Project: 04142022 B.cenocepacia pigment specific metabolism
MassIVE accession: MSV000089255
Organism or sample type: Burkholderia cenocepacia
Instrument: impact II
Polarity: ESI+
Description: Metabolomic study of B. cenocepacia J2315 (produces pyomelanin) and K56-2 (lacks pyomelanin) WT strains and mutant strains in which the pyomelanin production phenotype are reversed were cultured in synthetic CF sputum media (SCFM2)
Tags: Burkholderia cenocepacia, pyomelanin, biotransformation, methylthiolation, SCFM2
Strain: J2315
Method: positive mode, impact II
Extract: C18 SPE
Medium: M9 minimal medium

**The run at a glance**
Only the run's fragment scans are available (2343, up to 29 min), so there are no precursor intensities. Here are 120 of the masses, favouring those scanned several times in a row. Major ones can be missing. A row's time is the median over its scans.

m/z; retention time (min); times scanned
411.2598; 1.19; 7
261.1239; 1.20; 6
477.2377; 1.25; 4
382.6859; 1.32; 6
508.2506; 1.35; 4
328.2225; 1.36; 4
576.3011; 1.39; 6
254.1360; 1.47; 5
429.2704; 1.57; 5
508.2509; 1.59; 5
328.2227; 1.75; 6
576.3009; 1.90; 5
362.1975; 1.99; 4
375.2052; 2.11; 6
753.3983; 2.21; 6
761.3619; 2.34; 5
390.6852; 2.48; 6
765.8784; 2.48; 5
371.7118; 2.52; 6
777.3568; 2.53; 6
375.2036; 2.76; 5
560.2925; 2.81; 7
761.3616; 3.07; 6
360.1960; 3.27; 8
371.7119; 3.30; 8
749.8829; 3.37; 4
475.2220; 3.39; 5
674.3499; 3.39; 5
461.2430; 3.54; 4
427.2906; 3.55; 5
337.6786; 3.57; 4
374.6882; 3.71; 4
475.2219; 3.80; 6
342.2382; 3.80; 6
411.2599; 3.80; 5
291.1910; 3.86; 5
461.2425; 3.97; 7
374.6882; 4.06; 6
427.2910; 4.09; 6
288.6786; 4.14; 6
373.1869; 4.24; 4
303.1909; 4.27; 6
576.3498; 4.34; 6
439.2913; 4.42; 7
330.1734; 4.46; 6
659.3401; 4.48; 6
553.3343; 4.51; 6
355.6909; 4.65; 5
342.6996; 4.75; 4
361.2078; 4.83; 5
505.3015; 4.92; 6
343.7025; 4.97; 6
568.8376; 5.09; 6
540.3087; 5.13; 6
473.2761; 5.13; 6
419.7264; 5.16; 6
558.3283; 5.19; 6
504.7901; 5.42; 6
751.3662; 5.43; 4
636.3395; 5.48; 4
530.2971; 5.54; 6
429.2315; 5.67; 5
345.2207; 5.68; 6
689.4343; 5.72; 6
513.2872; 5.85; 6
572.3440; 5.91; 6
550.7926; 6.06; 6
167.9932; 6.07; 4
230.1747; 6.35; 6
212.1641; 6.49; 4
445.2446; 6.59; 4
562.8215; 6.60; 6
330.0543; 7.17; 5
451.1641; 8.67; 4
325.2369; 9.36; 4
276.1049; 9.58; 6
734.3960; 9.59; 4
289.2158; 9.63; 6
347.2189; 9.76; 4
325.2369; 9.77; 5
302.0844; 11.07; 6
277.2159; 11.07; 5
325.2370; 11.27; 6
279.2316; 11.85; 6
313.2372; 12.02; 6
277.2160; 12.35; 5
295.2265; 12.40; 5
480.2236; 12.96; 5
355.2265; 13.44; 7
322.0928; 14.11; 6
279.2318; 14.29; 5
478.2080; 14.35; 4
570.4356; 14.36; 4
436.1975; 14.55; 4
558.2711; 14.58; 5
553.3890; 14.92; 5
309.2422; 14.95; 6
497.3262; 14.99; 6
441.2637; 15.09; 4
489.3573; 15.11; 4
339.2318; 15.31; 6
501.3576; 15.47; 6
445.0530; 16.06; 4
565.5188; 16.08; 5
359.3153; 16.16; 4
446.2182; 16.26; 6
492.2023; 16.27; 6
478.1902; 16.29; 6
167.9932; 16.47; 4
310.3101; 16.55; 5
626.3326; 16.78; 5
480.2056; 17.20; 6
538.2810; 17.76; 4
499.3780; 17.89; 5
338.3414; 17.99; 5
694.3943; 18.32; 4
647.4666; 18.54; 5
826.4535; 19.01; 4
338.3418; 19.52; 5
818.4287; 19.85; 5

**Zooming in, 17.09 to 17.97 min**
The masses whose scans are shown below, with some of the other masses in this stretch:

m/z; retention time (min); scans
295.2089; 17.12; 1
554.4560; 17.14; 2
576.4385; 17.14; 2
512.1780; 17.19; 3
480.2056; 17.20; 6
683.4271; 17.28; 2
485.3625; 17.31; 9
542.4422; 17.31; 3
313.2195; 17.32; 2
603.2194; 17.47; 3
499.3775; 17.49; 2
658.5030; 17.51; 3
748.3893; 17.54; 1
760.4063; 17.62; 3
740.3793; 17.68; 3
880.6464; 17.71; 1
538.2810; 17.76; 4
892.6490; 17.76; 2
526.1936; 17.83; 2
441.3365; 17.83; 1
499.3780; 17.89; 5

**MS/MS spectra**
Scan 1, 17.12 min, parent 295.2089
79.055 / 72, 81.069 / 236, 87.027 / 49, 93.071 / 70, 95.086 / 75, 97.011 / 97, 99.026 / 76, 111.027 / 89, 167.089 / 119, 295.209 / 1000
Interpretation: Tentative composition C18H31OS+.
Annotated peaks: 295.209 precursor; 167.089 C10H15S+ (loss of C8H16O); 111.027 C6H7S+ (loss of C12H24O); 99.026 C5H7S+ (loss of C13H24O); 97.011 C5H5S+ (loss of C13H26O); 95.086 C7H11+; 87.027 C4H7S+; 81.069 C6H9+; 79.055 C6H7+
Chance of each structure for C18H30OS [M+H]+: [(1S,3S)-3-(5-octylthiophen-2-yl)cyclopentyl]methanol, CCCCCCCCc1ccc(C2CCC(CO)C2)s1, p=0.12; none of these, p=0.88

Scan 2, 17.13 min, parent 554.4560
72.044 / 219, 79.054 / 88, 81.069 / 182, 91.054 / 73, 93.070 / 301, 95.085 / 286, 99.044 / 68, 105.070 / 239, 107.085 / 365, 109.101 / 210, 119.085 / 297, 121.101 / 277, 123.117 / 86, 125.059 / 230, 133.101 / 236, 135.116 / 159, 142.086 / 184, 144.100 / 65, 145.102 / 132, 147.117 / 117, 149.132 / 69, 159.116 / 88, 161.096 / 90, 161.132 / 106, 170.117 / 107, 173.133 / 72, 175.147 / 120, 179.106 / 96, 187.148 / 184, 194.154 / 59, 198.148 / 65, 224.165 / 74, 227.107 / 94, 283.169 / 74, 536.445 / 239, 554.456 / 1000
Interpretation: Composition C36H60NO3+; not identified further.
Annotated peaks: 554.456 precursor; 536.445 C36H58NO2+ (loss of H2O); 283.169 C19H23O2+; 227.107 C15H15O2+; 224.165 C13H22NO2+; 198.148 C11H20NO2+; 194.154 C12H20NO+; 187.148 C14H19+; 179.106 C11H15O2+; 175.147 C13H19+; 170.117 C9H16NO2+; 161.132 C12H17+; 161.096 C11H13O+; 159.116 C12H15+; 149.132 C11H17+; 147.117 C11H15+; 145.102 C11H13+; 142.086 C7H12NO2+; 135.116 C10H15+; 133.101 C10H13+; 125.059 C7H9O2+; 123.117 C9H15+; 121.101 C9H13+; 119.085 C9H11+; 109.101 C8H13+; 107.085 C8H11+; 105.070 C8H9+; 99.044 C5H7O2+; 95.085 C7H11+; 93.070 C7H9+; 91.054 C7H7+; 81.069 C6H9+; 79.054 C6H7+; 72.044 C3H6NO+

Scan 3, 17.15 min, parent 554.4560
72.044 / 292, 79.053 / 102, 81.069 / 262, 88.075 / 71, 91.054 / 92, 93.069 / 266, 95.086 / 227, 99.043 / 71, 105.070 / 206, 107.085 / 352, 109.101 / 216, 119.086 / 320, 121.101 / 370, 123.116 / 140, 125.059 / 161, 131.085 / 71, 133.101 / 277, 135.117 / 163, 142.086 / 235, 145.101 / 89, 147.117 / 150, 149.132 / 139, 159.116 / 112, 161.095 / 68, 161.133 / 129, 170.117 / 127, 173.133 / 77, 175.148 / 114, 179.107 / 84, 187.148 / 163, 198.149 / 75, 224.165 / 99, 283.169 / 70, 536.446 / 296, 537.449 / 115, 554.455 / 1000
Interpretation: Composition C36H60NO3+; not identified further.
Annotated peaks: 554.455 precursor; 536.446 C36H58NO2+ (loss of H2O); 283.169 C19H23O2+; 198.149 C11H20NO2+; 187.148 C14H19+; 179.107 C11H15O2+; 175.148 C13H19+; 173.133 C13H17+; 170.117 C9H16NO2+; 161.095 C11H13O+; 159.116 C12H15+; 149.132 C11H17+; 147.117 C11H15+; 145.101 C11H13+; 142.086 C7H12NO2+; 135.117 C10H15+; 133.101 C10H13+; 131.085 C10H11+; 125.059 C7H9O2+; 123.116 C9H15+; 121.101 C9H13+; 119.086 C9H11+; 109.101 C8H13+; 107.085 C8H11+; 105.070 C8H9+; 99.043 C5H7O2+; 95.086 C7H11+; 93.069 C7H9+; 91.054 C7H7+; 88.075 C4H10NO+; 81.069 C6H9+; 79.053 C6H7+; 72.044 C3H6NO+

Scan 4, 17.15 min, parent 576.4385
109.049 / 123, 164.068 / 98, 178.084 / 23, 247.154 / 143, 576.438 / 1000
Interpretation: Likely formula C36H59NO3 ([M+Na]+, ion C36H59NNaO3+). This ion alone may not settle the call.
Annotated peaks: 576.438 precursor; 178.084 C8H13NNaO2+; 164.068 C7H11NNaO2+

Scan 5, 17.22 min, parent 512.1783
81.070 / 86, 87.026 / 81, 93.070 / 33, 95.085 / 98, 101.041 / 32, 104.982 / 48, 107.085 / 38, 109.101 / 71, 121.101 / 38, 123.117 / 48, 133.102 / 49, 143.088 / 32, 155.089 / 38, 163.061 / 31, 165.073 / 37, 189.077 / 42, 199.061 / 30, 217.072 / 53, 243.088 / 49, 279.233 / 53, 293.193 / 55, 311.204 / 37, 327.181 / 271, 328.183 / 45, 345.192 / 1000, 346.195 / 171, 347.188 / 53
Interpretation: Fragments with one fitting formula: 109.101 C8H13+, 95.085 C7H11+, 81.070 C6H9+.

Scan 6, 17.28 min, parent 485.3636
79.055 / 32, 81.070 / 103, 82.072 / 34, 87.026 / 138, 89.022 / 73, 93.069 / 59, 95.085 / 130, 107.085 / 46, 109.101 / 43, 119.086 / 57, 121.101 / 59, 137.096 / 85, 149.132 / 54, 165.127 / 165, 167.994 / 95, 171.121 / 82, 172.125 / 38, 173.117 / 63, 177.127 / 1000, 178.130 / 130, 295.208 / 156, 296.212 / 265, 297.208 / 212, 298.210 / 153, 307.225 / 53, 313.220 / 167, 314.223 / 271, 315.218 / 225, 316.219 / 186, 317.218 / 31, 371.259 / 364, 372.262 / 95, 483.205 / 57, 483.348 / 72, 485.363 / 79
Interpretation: Fragments with one fitting formula: 173.117 C9H17O3+, 165.127 C11H17O+, 149.132 C11H17+, 137.096 C9H13O+, 121.101 C9H13+, 119.086 C9H11+, 95.085 C7H11+, 93.069 C7H9+, 81.070 C6H9+.

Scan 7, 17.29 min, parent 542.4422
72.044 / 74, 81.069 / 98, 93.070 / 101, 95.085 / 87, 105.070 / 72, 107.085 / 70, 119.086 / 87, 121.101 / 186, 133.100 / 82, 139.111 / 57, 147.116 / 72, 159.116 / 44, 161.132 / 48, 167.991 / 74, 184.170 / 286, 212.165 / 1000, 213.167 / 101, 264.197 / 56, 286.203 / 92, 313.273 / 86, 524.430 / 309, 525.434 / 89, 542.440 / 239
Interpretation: Formula candidates: C31H60NO6+ 0.87. If right, neutral C31H59NO6, [M+H]+. If C31H60NO6+: fragments: 524.430 C31H58NO5+, 313.273 C19H37O3+, 212.165 C12H22NO2+, 184.170 C11H22NO+, 161.132 C12H17+, 159.116 C12H15+, 147.116 C11H15+, 139.111 C9H15O+, 133.100 C10H13+, 121.101 C9H13+, 119.086 C9H11+, 107.085 C8H11+, 105.070 C8H9+, 95.085 C7H11+, 93.070 C7H9+, 81.069 C6H9+, 72.044 C3H6NO+. Precursor loses H2O to 524.430.

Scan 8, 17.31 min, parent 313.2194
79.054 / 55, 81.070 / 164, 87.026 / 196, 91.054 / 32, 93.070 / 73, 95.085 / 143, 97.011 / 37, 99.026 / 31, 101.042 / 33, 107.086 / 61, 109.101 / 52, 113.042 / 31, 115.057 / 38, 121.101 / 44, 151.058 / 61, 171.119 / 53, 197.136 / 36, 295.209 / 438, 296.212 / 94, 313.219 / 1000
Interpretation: Tentative composition C18H33O2S+.
Annotated peaks: 313.219 precursor; 295.209 C18H31OS+ (loss of H2O); 197.136 C12H21S+ (loss of C6H12O2); 171.119 C10H19S+ (loss of C8H14O2); 151.058 C9H11S+; 121.101 C9H13+ (loss of C9H20O2S); 115.057 C6H11S+ (loss of C12H22O2); 113.042 C6H9S+; 109.101 C8H13+; 107.086 C8H11+; 101.042 C5H9S+; 99.026 C5H7S+; 97.011 C5H5S+; 95.085 C7H11+; 93.070 C7H9+; 91.054 C7H7+; 87.026 C4H7S+; 81.070 C6H9+; 79.054 C6H7+

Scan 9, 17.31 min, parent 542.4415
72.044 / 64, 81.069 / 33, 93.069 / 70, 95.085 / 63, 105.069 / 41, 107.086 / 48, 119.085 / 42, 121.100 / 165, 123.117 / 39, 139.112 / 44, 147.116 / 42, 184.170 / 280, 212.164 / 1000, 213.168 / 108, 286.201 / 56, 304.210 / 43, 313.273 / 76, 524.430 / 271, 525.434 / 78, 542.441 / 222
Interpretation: Level 4: C31H59NO6 | [M+H]+.
Annotated peaks: 542.441 precursor; 524.430 C31H58NO5+ (loss of H2O); 313.273 C19H37O3+; 304.210 C15H30NO5+; 286.201 C15H28NO4+; 212.164 C12H22NO2+; 184.170 C11H22NO+; 147.116 C11H15+; 139.112 C9H15O+; 121.100 C9H13+; 119.085 C9H11+; 107.086 C8H11+; 105.069 C8H9+; 95.085 C7H11+; 93.069 C7H9+; 72.044 C3H6NO+

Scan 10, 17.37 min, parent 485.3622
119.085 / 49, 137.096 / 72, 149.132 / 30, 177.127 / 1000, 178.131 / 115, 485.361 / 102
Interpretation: Precursor ion composition C31H49O4+; no structure assigned.
Annotated peaks: 485.361 precursor; 177.127 C12H17O+; 137.096 C9H13O+; 119.085 C9H11+

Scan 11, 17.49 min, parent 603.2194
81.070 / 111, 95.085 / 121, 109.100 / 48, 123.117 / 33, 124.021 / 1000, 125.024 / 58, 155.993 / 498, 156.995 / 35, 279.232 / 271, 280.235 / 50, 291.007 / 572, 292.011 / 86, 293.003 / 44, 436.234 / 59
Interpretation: Fragments with one fitting formula: 95.085 C7H11+, 81.070 C6H9+.

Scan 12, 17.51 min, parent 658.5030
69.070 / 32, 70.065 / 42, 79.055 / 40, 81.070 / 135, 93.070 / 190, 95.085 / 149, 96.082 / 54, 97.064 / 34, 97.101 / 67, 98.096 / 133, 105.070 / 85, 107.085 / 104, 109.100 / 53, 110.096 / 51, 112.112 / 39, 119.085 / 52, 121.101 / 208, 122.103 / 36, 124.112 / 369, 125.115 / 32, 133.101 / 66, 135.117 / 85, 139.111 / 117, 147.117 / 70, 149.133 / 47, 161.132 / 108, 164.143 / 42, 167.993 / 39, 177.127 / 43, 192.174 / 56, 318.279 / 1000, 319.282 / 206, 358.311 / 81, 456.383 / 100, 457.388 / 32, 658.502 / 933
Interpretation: Formula candidates: C40H68NO6+ 0.87. If C40H68NO6+: fragment formulas: 456.383 C30H50NO2+, 358.311 C24H40NO+, 318.279 C21H36NO+, 192.174 C13H22N+, 177.127 C12H17O+, 164.143 C11H18N+, 161.132 C12H17+, 149.133 C11H17+, 147.117 C11H15+, 139.111 C9H15O+, 135.117 C10H15+, 133.101 C10H13+, 121.101 C9H13+, 119.085 C9H11+, 109.100 C8H13+, 107.085 C8H11+, 105.070 C8H9+, 97.101 C7H13+, 95.085 C7H11+, 93.070 C7H9+, 81.070 C6H9+, 79.055 C6H7+.

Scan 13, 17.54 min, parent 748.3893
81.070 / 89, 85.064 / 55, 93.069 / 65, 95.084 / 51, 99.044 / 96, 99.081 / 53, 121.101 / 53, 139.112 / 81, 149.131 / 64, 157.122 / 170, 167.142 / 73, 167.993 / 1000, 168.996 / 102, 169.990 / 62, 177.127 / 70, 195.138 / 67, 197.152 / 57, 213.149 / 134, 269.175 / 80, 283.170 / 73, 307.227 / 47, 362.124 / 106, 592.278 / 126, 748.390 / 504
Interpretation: Fragments with one fitting formula: 157.122 C9H17O2+, 139.112 C9H15O+, 121.101 C9H13+, 99.081 C6H11O+, 99.044 C5H7O2+, 93.069 C7H9+, 81.070 C6H9+.

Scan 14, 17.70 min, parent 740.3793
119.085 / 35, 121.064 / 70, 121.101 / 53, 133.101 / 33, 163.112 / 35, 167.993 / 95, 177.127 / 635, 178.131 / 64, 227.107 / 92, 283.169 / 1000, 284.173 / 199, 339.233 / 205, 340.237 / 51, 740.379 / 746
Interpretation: Fragments with one fitting formula: 121.101 C9H13+, 121.064 C8H9O+.

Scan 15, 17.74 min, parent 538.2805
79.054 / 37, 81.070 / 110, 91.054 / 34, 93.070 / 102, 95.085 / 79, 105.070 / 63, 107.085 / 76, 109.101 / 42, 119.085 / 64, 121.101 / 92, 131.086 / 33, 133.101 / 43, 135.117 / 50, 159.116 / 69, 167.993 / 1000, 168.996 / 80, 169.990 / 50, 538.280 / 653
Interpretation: Fragments with one fitting formula: 159.116 C12H15+, 135.117 C10H15+, 121.101 C9H13+, 119.085 C9H11+, 107.085 C8H11+, 105.070 C8H9+, 95.085 C7H11+, 93.070 C7H9+, 81.070 C6H9+.

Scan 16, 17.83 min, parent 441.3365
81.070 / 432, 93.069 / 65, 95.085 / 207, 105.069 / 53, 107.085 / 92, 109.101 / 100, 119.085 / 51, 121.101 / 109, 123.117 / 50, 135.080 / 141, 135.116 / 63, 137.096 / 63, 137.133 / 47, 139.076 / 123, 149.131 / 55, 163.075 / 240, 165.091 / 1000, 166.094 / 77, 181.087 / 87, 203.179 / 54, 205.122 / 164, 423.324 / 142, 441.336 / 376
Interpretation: Composition C29H45O3+; not identified further. Likely class: Prenol lipids.
Annotated peaks: 441.336 precursor; 423.324 C29H43O2+ (loss of H2O); 205.122 C13H17O2+; 203.179 C15H23+; 165.091 C10H13O2+; 163.075 C10H11O2+; 149.131 C11H17+; 139.076 C8H11O2+; 137.096 C9H13O+; 135.116 C10H15+; 135.080 C9H11O+; 123.117 C9H15+; 121.101 C9H13+; 119.085 C9H11+; 109.101 C8H13+; 107.085 C8H11+; 105.069 C8H9+; 95.085 C7H11+; 93.069 C7H9+; 81.070 C6H9+

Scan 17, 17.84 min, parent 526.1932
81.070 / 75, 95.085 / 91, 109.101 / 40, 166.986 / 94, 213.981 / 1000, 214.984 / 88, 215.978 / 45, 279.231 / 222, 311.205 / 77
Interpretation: Formula candidates: C19H39NNaO10P2+ 0.24. Fragments with one fitting formula: 95.085 C7H11+, 81.070 C6H9+.

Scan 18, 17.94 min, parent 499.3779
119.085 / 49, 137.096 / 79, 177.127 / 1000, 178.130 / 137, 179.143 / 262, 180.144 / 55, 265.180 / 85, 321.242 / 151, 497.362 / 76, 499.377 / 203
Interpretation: The ion is best explained as C32H51O4+.
Annotated peaks: 499.377 precursor; 321.242 C20H33O3+ (loss of C12H18O); 265.180 C16H25O3+; 179.143 C12H19O+; 177.127 C12H17O+; 137.096 C9H13O+; 119.085 C9H11+

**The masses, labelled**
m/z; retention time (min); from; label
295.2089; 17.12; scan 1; tentatively C18H31OS+
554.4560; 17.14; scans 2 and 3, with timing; probably [M+H]+ of the molecule that gives 576.4385 (C36H59NO3)
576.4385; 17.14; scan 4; probably C36H59NO3 [M+Na]+
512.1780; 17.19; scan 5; no label
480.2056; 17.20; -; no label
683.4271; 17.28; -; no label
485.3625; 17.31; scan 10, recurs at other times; C31H49O4+ (perhaps background, or a peak's tail)
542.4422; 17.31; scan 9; probably C31H59NO6 [M+H]+
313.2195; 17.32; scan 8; tentatively C18H33O2S+
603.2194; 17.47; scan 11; no label
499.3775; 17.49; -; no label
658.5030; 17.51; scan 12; no label
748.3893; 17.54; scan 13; no label
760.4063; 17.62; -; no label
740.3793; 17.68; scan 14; no label
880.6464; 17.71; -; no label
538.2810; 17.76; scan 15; no label
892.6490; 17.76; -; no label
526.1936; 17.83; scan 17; no label
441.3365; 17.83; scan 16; C29H45O3+
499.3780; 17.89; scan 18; C32H51O4+

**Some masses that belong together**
- At 17.14 min, 2 masses probably come from one molecule, C36H59NO3: 576.4385 [M+Na]+ and 554.4560 [M+H]+.